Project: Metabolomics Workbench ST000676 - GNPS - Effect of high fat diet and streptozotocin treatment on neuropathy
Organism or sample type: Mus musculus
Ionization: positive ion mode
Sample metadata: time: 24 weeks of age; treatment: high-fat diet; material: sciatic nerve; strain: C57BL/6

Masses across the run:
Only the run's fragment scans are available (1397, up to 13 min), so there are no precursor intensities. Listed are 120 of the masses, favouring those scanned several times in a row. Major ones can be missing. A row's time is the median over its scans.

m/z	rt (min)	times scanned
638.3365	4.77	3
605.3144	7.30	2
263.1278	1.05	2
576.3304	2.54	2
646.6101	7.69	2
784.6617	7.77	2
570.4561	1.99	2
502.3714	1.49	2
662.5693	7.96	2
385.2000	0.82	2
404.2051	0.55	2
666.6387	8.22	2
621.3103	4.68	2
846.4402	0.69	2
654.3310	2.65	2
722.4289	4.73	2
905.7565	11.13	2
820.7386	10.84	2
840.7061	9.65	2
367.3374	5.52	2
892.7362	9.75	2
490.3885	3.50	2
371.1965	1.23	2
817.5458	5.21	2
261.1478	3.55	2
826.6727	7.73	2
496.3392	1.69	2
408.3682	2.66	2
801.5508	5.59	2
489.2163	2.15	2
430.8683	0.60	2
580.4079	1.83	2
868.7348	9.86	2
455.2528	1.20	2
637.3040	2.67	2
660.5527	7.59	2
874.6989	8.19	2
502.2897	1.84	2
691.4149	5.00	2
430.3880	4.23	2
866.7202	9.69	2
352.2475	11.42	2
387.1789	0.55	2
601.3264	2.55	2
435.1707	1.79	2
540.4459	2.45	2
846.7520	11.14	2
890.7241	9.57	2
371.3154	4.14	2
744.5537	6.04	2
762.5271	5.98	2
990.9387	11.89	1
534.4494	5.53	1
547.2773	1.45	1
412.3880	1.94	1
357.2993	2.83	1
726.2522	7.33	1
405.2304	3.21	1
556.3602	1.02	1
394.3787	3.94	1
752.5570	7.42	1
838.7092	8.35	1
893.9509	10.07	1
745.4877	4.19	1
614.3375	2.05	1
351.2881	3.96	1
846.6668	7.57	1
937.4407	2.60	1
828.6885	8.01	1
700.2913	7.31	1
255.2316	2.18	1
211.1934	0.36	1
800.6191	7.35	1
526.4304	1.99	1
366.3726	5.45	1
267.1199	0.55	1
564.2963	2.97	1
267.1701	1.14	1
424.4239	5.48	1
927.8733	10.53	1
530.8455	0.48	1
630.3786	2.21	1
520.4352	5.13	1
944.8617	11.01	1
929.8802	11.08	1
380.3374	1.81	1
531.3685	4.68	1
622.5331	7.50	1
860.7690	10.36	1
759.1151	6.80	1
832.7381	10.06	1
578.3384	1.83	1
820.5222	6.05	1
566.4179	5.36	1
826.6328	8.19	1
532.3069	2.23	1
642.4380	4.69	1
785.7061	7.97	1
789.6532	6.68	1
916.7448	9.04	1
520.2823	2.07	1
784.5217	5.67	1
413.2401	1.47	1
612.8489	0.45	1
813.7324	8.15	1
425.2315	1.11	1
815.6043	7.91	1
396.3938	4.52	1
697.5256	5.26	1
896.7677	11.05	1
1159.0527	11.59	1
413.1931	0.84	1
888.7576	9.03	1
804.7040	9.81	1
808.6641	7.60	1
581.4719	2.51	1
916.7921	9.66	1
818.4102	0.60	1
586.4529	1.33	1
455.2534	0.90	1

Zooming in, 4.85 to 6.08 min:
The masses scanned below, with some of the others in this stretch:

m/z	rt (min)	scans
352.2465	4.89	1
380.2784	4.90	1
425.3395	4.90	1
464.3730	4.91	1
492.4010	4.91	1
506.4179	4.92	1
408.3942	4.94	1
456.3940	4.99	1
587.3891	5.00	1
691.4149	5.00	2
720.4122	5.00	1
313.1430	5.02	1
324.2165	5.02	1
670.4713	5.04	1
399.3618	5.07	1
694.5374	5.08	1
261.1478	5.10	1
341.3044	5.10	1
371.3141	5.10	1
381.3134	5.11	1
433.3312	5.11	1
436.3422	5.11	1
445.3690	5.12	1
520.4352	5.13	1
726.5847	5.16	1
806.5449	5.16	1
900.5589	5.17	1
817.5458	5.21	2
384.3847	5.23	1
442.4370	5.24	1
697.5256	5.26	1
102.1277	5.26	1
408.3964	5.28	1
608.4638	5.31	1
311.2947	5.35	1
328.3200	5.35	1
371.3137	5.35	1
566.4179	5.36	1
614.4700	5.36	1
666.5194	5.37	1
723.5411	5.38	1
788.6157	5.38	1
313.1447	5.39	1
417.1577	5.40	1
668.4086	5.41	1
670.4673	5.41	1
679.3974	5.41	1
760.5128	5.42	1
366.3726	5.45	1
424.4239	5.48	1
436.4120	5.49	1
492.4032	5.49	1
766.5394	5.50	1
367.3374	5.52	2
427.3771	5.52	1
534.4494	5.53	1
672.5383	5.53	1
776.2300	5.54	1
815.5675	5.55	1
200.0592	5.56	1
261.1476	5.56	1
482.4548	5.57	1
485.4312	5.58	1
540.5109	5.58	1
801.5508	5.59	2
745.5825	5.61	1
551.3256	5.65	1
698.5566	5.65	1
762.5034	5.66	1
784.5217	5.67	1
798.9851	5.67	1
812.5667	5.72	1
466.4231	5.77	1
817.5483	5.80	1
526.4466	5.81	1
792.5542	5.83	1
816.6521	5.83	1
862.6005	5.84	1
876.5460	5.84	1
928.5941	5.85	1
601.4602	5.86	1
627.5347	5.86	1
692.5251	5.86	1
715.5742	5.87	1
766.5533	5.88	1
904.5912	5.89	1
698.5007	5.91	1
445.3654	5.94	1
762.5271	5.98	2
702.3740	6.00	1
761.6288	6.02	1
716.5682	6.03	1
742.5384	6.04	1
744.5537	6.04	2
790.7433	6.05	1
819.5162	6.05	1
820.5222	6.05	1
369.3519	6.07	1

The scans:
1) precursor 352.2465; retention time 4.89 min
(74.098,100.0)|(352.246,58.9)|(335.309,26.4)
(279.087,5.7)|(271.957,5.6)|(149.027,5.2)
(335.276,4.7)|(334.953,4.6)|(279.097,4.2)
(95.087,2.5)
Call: Ion formula probably C20H34NO4+. This scan alone may not settle the call.

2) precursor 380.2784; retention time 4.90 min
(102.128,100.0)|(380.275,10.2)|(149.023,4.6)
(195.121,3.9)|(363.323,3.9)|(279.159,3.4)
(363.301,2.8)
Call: Formula candidates: C22H38NO4+, score 0.65. Assuming C22H38NO4+: peaks explained: 149.023 C8H5O3+, 102.128 C6H16N+.

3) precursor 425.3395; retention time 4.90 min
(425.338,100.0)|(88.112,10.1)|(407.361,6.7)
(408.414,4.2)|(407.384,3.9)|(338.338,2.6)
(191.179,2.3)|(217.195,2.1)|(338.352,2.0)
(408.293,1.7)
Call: By mass alone: 88.112 C5H14N+.

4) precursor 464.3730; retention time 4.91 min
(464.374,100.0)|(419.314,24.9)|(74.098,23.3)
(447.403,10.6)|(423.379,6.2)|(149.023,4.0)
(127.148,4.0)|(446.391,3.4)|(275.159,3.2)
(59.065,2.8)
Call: Ion formula probably C28H50NO4+.

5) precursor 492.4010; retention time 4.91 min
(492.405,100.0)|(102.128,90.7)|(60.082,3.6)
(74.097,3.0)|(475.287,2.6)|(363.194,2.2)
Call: Ion formula probably C30H54NO4+. Estimated probability 0.81.

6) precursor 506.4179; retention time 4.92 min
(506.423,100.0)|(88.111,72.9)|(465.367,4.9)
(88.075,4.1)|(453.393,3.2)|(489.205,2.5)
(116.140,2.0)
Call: Formula candidates: C31H56NO4+, score 0.59. Assuming C31H56NO4+: assigned product ions: 453.393 C28H53O4+, 88.111 C5H14N+, 88.075 C4H10NO+.

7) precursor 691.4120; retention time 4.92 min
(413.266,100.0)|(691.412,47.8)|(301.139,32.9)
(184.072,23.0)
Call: Ion formula probably C40H60NaO8+. This scan alone may not settle the call. Estimated probability 0.68.

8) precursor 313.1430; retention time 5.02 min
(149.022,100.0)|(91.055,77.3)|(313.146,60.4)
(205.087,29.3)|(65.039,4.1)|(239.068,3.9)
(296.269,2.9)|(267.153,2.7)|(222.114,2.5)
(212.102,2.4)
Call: Formula candidates: C19H21O4+, score 0.89. The first would be C19H20O4 as [M+H]+. Assuming C19H21O4+: assigned ions: 205.087 C12H13O3+, 149.022 C8H5O3+, 91.055 C7H7+, 65.039 C5H5+.

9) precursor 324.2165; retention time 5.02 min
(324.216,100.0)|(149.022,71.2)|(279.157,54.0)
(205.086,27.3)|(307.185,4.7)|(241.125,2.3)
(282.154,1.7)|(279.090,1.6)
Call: Ion formula probably C18H30NO4+. This spectrum alone may not be enough to confirm it.

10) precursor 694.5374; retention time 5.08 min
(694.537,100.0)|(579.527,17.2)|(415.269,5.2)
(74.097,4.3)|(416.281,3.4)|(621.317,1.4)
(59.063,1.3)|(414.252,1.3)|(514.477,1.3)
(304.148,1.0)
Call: Composition C37H77NO8P+; not identified further. This scan alone may not settle the call.

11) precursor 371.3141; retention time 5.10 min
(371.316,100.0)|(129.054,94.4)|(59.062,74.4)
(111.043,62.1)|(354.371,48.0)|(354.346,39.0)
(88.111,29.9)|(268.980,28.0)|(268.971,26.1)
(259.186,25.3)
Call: Ion formula probably C22H43O4+. This scan alone may not settle the call.

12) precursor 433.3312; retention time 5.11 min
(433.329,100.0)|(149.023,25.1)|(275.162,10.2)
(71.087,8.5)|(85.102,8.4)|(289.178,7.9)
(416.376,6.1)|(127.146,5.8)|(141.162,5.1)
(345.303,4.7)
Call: Composition C27H45O4+; not identified further. This scan alone may not settle the call.

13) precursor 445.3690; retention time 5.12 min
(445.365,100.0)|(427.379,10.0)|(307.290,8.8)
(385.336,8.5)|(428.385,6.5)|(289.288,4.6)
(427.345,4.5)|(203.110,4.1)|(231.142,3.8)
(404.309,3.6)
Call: Ion formula probably C29H49O3+. This scan alone may not settle the call.

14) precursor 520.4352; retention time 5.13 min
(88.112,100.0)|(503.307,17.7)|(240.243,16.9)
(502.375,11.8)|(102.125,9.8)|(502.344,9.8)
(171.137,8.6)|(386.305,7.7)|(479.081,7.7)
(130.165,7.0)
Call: Formula candidates: C32H58NO4+, score 0.10. By mass alone: 88.112 C5H14N+.

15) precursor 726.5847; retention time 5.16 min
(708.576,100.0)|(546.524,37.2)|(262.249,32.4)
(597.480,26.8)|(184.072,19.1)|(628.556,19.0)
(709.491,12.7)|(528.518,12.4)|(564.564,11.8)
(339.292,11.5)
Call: C42H80NO8+; most likely C42H79NO8 as [M+H]+. No structure assigned. Estimated probability 0.88. Likely class: Sphingolipids.
Peak assignments: m/z 708.576 C42H78NO7+; m/z 564.564 C41H72+•; m/z 546.524 C36H68NO2+; m/z 339.292 C24H37N+•

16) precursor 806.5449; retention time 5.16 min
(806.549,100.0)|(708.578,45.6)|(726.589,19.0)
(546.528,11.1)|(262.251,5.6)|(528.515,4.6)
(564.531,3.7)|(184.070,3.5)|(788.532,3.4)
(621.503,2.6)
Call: A weak lead: SHexCer 36:2;O2, C42H79NO11S, [M+H]+. Estimated probability 0.52.
Peak assignments: m/z 806.549 C42H80NO11S+ (precursor); m/z 788.532 C42H78NO10S+; m/z 726.589 C42H80NO8+; m/z 708.578 C42H78NO7+

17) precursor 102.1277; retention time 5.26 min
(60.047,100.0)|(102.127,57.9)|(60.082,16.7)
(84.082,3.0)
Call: Ion formula probably C6H16N+.

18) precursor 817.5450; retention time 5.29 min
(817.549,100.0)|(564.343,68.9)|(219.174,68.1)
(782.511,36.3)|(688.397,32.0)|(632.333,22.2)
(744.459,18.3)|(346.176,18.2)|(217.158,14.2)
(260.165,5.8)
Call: C48H73N4O7+; most likely C48H69N3O7 as [M+NH4]+. No structure assigned. Estimated probability 0.74.
Peak assignments: m/z 817.549 C48H73N4O7+ (precursor); m/z 782.511 C48H68N3O6+; m/z 744.459 C44H62N3O7+; m/z 688.397 C40H54N3O7+; m/z 632.333 C36H46N3O7+; m/z 564.343 C33H46N3O5+; m/z 346.176 C18H24N3O4+; m/z 260.165 C16H22NO2+; m/z 219.174 C15H23O+; m/z 217.158 C15H21O+
Possible structures for C48H69N3O7 [M+NH4]+ (probability): CC(C)(C)c1cc(Cn2c(=O)n(Cc3cc(C(C)(C)C)c(O)c(C(C)(C)C)c3)c(=O)n(C(O)c3cc(C(C)(C)C)c(O)c(C(C)(C)C)c3)c2=O)cc(C(C)(C)C)c1O (in silico) 12%; CC(C)(C)c1cc(Cn2c(=O)n(Cc3cc(C(C)(C)C)c(O)c(C(C)(C)C)c3)c(=O)n(Cc3cc(C(C)(C)C)c(O)c(C(C)(C)CO)c3)c2=O)cc(C(C)(C)C)c1O (in silico) 4%; not listed 84%

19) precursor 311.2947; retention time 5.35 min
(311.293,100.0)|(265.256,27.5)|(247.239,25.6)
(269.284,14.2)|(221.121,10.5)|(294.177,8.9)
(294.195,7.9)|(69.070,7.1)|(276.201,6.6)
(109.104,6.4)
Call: Composition C20H39O2+; not identified further.

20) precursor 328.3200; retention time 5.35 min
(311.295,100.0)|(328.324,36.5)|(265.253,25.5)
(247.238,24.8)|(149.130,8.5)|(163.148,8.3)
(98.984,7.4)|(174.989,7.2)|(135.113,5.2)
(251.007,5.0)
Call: Ion formula probably C20H42NO2+. Another ion of the same compound would help confirm this. Estimated probability 0.85.
Peak assignments: m/z 328.324 C20H42NO2+ (precursor); m/z 311.295 C20H39O2+; m/z 265.253 C18H33O+; m/z 163.148 C12H19+

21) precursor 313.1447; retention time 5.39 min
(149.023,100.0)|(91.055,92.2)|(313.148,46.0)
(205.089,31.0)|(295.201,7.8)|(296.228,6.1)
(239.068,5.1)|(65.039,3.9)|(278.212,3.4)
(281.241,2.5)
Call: Formula candidates: C10H26N4O3PS+, score 0.19. By mass alone: 91.055 C7H7+. Often a marker: 91.055 (benzyl or tropylium); isomers are possible.

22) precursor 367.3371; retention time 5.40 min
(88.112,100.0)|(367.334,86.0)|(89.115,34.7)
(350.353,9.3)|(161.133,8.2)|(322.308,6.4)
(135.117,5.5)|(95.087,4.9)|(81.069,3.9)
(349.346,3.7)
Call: By mass alone: 161.133 C12H17+, 135.117 C10H15+, 88.112 C5H14N+.

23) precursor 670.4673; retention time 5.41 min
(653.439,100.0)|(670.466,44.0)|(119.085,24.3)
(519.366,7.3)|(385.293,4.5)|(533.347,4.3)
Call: C40H64NO7+; most likely C40H60O7 as [M+NH4]+. No structure assigned. Estimated probability 0.78.
Peak assignments: m/z 670.466 C40H64NO7+ (precursor); m/z 653.439 C40H61O7+; m/z 533.347 C31H49O7+; m/z 519.366 C31H51O6+; m/z 385.293 C22H41O5+; m/z 119.085 C9H11+

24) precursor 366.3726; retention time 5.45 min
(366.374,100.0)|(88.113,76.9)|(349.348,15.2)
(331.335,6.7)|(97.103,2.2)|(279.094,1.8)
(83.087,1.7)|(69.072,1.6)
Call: Ion formula probably C24H48NO+. This scan alone may not settle the call.

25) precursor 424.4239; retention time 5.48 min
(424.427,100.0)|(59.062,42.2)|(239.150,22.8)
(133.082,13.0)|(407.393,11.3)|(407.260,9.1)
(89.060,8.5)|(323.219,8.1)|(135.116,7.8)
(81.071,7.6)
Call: By mass alone: 135.116 C10H15+, 89.060 C4H9O2+, 81.071 C6H9+. Often a marker: 89.060 (polyethylene glycol unit); isomers are possible.

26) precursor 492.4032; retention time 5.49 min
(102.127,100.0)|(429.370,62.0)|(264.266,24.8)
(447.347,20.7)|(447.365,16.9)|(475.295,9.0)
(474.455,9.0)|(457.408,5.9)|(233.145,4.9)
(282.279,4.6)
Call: Ion formula probably C30H54NO4+. This scan alone may not settle the call. Estimated probability 0.80.
Peak assignments: m/z 447.347 C28H47O4+; m/z 282.279 C18H36NO+

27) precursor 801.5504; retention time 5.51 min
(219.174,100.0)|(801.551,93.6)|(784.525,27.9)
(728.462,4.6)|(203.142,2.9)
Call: [M+NH4]+ of C48H69N3O6; best candidate, uncertain: Irganox 3114, CC(C)(C)c1cc(Cn2c(=O)n(Cc3cc(C(C)(C)C)c(O)c(C(C)(C)C)c3)c(=O)n(Cc3cc(C(C)(C)C)c(O)c(C(C)(C)C)c3)c2=O)cc(C(C)(C)C)c1O. Estimated probability 0.66.
Peak assignments: m/z 801.551 C48H73N4O6+ (precursor); m/z 784.525 C48H70N3O6+; m/z 728.462 C44H62N3O6+; m/z 219.174 C15H23O+
Possible structures for C48H69N3O6 [M+NH4]+ (probability): Irganox 3114, CC(C)(C)c1cc(Cn2c(=O)n(Cc3cc(C(C)(C)C)c(O)c(C(C)(C)C)c3)c(=O)n(Cc3cc(C(C)(C)C)c(O)c(C(C)(C)C)c3)c2=O)cc(C(C)(C)C)c1O 66%; not listed 34%

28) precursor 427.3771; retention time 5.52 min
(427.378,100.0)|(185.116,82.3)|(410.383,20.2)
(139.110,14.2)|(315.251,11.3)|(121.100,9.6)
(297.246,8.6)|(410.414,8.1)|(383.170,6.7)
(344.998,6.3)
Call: C26H51O4+; most likely C26H50O4 as [M+H]+. No structure assigned. Estimated probability 0.82. Likely class: Fatty Acyls.
Peak assignments: m/z 427.378 C26H51O4+ (precursor); m/z 315.251 C18H35O4+; m/z 185.116 C10H17O3+; m/z 121.100 C9H13+
Possible structures for C26H50O4 [M+H]+ (probability): bis (2ethylhexyl) sebacate, CCCCC(CC)COC(=O)CCCCCCCCC(=O)OCC(CC)CCCC 15%; Dioctyl sebacate, CCCCCCCCOC(=O)CCCCCCCCC(=O)OCCCCCCCC 7%; not listed 78%

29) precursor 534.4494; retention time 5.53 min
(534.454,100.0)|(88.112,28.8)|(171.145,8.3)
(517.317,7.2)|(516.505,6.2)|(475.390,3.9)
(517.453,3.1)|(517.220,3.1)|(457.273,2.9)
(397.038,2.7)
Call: By mass alone: 88.112 C5H14N+.

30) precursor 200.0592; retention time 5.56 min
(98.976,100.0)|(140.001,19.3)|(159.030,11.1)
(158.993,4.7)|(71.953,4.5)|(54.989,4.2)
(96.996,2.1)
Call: Likely calcium adduct ion: CaC7H14NO3+. Estimated probability 0.58.

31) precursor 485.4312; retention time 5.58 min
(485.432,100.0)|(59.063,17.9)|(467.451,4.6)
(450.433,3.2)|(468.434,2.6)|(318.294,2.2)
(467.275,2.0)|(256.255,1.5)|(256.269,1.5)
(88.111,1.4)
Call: Composition C28H57N2O4+; not identified further. Another ion of the same compound would help confirm this.

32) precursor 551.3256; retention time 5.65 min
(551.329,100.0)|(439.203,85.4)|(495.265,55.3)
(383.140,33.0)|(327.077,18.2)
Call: C34H48O4P+; most likely C34H47O4P as [M+H]+. No structure assigned. Estimated probability 0.90. Likely class: Organic phosphoric acids and derivatives.
Peak assignments: m/z 551.329 C34H48O4P+ (precursor); m/z 495.265 C30H40O4P+; m/z 439.203 C26H32O4P+; m/z 383.140 C22H24O4P+; m/z 327.077 C18H16O4P+
Possible structures for C34H47O4P [M+H]+ (probability): bis(2,4-ditert-butylphenyl) phenyl phosphate, CC(C)(C)c1ccc(OP(=O)(Oc2ccccc2)Oc2ccc(C(C)(C)C)cc2C(C)(C)C)c(C(C)(C)C)c1 54%; not listed 46%

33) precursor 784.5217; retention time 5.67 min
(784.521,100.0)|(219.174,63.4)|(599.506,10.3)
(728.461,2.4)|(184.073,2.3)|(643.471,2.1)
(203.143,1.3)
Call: Comes out with scan 27, and together they fit one molecule, C48H69N3O6, as [M+NH4]+ there and [M+H]+ here. So this ion is probably C48H70N3O6+.
Peak assignments: m/z 784.521 C48H70N3O6+ (precursor); m/z 219.174 C15H23O+

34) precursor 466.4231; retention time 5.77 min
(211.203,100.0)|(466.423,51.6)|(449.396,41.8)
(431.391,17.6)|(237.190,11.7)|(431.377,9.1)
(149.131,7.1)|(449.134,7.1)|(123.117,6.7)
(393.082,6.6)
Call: Neutral losses: NH3 to 449.396. By mass alone: 123.117 C9H15+.

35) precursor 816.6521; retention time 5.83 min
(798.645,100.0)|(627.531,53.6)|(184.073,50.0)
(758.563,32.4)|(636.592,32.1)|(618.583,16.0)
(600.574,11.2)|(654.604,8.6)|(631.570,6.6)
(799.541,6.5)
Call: Neutral losses: H2O to 798.645, C6H12O6 to 636.592.

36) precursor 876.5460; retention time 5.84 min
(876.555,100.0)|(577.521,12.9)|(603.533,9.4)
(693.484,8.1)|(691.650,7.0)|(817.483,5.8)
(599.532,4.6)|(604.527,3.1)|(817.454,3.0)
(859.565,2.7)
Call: Ion formula probably C50H80NNaO8P+. This scan alone may not settle the call. Estimated probability 0.57.

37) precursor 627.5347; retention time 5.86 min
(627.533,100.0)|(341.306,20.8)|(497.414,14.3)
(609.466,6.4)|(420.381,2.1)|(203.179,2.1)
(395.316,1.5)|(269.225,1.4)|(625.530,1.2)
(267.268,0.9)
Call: Ion formula probably C41H71O4+. This spectrum alone may not be enough to confirm it.

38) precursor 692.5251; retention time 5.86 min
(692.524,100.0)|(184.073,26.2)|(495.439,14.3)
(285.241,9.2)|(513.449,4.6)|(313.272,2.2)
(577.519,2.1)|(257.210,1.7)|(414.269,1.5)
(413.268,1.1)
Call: Formula candidates: C44H70NO5+, score 0.33.

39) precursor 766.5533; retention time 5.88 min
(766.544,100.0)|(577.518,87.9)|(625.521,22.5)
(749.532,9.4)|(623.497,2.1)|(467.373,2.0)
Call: Formula only (level 4): ion C40H81NO10P+; adduct uncertain.
Peak assignments: m/z 749.532 C40H78O10P+; m/z 577.518 C37H69O4+

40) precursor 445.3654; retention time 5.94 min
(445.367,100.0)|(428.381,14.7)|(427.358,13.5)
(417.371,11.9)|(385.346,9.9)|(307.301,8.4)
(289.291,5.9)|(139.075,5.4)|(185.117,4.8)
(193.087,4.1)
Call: Ion formula probably C29H49O3+. Estimated probability 0.54.
Peak assignments: m/z 445.367 C29H49O3+ (precursor); m/z 427.358 C29H47O2+; m/z 417.371 C28H49O2+; m/z 385.346 C27H45O+; m/z 307.301 C21H39O+; m/z 193.087 C11H13O3+; m/z 185.117 C10H17O3+; m/z 139.075 C8H11O2+

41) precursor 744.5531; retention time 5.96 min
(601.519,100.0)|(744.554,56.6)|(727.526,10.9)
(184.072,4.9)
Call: Ion formula probably C41H79NO8P+. Estimated probability 0.64.
Peak assignments: m/z 744.554 C41H79NO8P+ (precursor); m/z 727.526 C41H76O8P+; m/z 601.519 C39H69O4+; m/z 184.072 C5H15NO4P+

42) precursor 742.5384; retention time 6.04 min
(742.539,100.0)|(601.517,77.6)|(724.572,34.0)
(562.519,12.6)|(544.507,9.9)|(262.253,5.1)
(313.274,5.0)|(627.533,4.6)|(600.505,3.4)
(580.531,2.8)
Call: Lipid: PE 36:3 (C41H76NO8P, [M+H]+).
Peak assignments: m/z 742.539 C41H77NO8P+ (precursor); m/z 601.517 C39H69O4+; m/z 562.519 C36H68NO3+; m/z 544.507 C36H66NO2+; m/z 313.274 C19H37O3+; m/z 262.253 C18H32N+

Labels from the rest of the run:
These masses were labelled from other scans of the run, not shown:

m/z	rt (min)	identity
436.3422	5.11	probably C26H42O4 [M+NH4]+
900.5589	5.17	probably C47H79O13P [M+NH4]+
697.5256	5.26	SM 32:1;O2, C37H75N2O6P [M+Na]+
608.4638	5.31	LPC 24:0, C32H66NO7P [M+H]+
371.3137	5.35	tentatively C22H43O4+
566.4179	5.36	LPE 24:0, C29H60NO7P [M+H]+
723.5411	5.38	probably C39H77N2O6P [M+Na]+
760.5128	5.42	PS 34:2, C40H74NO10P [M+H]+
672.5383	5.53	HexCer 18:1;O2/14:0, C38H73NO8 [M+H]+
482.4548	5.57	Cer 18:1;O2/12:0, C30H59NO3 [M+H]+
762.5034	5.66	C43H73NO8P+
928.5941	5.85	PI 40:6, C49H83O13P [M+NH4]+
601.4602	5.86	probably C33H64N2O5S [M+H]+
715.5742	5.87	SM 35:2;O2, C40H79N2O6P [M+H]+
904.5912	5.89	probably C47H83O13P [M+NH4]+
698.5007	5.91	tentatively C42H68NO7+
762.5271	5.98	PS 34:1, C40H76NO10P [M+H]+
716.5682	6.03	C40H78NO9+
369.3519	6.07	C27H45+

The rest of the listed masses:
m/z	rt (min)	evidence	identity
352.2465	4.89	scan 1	tentatively C20H34NO4+
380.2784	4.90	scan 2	unknown
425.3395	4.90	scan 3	unknown
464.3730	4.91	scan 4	tentatively C28H50NO4+
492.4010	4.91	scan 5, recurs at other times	tentatively C30H54NO4+ (perhaps background, or a peak's tail)
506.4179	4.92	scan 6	unknown
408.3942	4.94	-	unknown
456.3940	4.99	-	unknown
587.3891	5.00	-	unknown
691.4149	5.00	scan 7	tentatively C40H60NaO8+
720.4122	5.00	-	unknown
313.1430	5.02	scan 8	unknown
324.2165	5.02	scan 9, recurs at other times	tentatively C18H30NO4+ (perhaps background, or a peak's tail)
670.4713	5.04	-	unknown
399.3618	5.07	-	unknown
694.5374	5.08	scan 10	probably C37H77NO8P+
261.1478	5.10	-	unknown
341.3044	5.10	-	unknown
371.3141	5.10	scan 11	tentatively C22H43O4+
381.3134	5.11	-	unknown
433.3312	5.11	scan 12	probably C27H45O4+
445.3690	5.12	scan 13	tentatively C29H49O3+
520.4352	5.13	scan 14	unknown
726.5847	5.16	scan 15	probably C42H79NO8 [M+H]+
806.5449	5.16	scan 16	tentatively SHexCer 36:2;O2, C42H79NO11S [M+H]+
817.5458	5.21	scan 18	probably C48H69N3O7 [M+NH4]+
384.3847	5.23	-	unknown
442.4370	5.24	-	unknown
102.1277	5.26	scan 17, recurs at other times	tentatively C6H16N+ (perhaps background, or a peak's tail)
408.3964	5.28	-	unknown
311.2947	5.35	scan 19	probably C20H39O2+
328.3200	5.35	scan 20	tentatively C20H42NO2+
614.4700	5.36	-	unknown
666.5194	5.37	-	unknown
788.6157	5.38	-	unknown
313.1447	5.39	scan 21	unknown
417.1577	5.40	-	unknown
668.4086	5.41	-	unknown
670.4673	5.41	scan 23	probably C40H60O7 [M+NH4]+
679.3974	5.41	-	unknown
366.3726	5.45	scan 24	tentatively C24H48NO+
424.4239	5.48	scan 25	unknown
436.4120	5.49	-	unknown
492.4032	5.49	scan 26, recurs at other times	tentatively C30H54NO4+ (perhaps background, or a peak's tail)
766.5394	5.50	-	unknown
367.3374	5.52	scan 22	unknown
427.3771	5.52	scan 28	probably C26H50O4 [M+H]+
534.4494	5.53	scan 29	unknown
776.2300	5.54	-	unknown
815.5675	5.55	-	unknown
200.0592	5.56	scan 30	probably a calcium adduct ion
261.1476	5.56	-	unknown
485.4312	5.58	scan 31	probably C28H57N2O4+
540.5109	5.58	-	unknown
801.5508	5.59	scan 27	tentatively Irganox 3114, C48H69N3O6 [M+NH4]+, usually a lab contaminant
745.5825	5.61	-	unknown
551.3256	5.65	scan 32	probably C34H47O4P [M+H]+
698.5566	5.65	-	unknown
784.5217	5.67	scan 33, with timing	probably [M+H]+ of the molecule that gives 801.5508 (tentatively Irganox 3114), usually a lab contaminant
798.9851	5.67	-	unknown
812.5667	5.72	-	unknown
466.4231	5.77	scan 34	unknown
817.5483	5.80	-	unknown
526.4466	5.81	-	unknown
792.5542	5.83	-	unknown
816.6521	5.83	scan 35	unknown
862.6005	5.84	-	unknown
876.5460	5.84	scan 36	tentatively C50H80NNaO8P+
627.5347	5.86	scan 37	tentatively C41H71O4+
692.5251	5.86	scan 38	unknown
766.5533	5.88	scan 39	C40H81NO10P+
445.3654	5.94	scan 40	tentatively C29H49O3+
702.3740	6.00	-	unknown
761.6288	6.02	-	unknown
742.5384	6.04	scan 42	PE 36:3, C41H76NO8P [M+H]+
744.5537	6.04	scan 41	tentatively C41H79NO8P+
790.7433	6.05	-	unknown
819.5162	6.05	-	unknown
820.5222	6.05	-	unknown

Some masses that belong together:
- At 5.59 min, 2 masses probably come from one molecule, tentatively Irganox 3114 (C48H69N3O6), usually a lab contaminant: 801.5508 [M+NH4]+ and 784.5217 [M+H]+.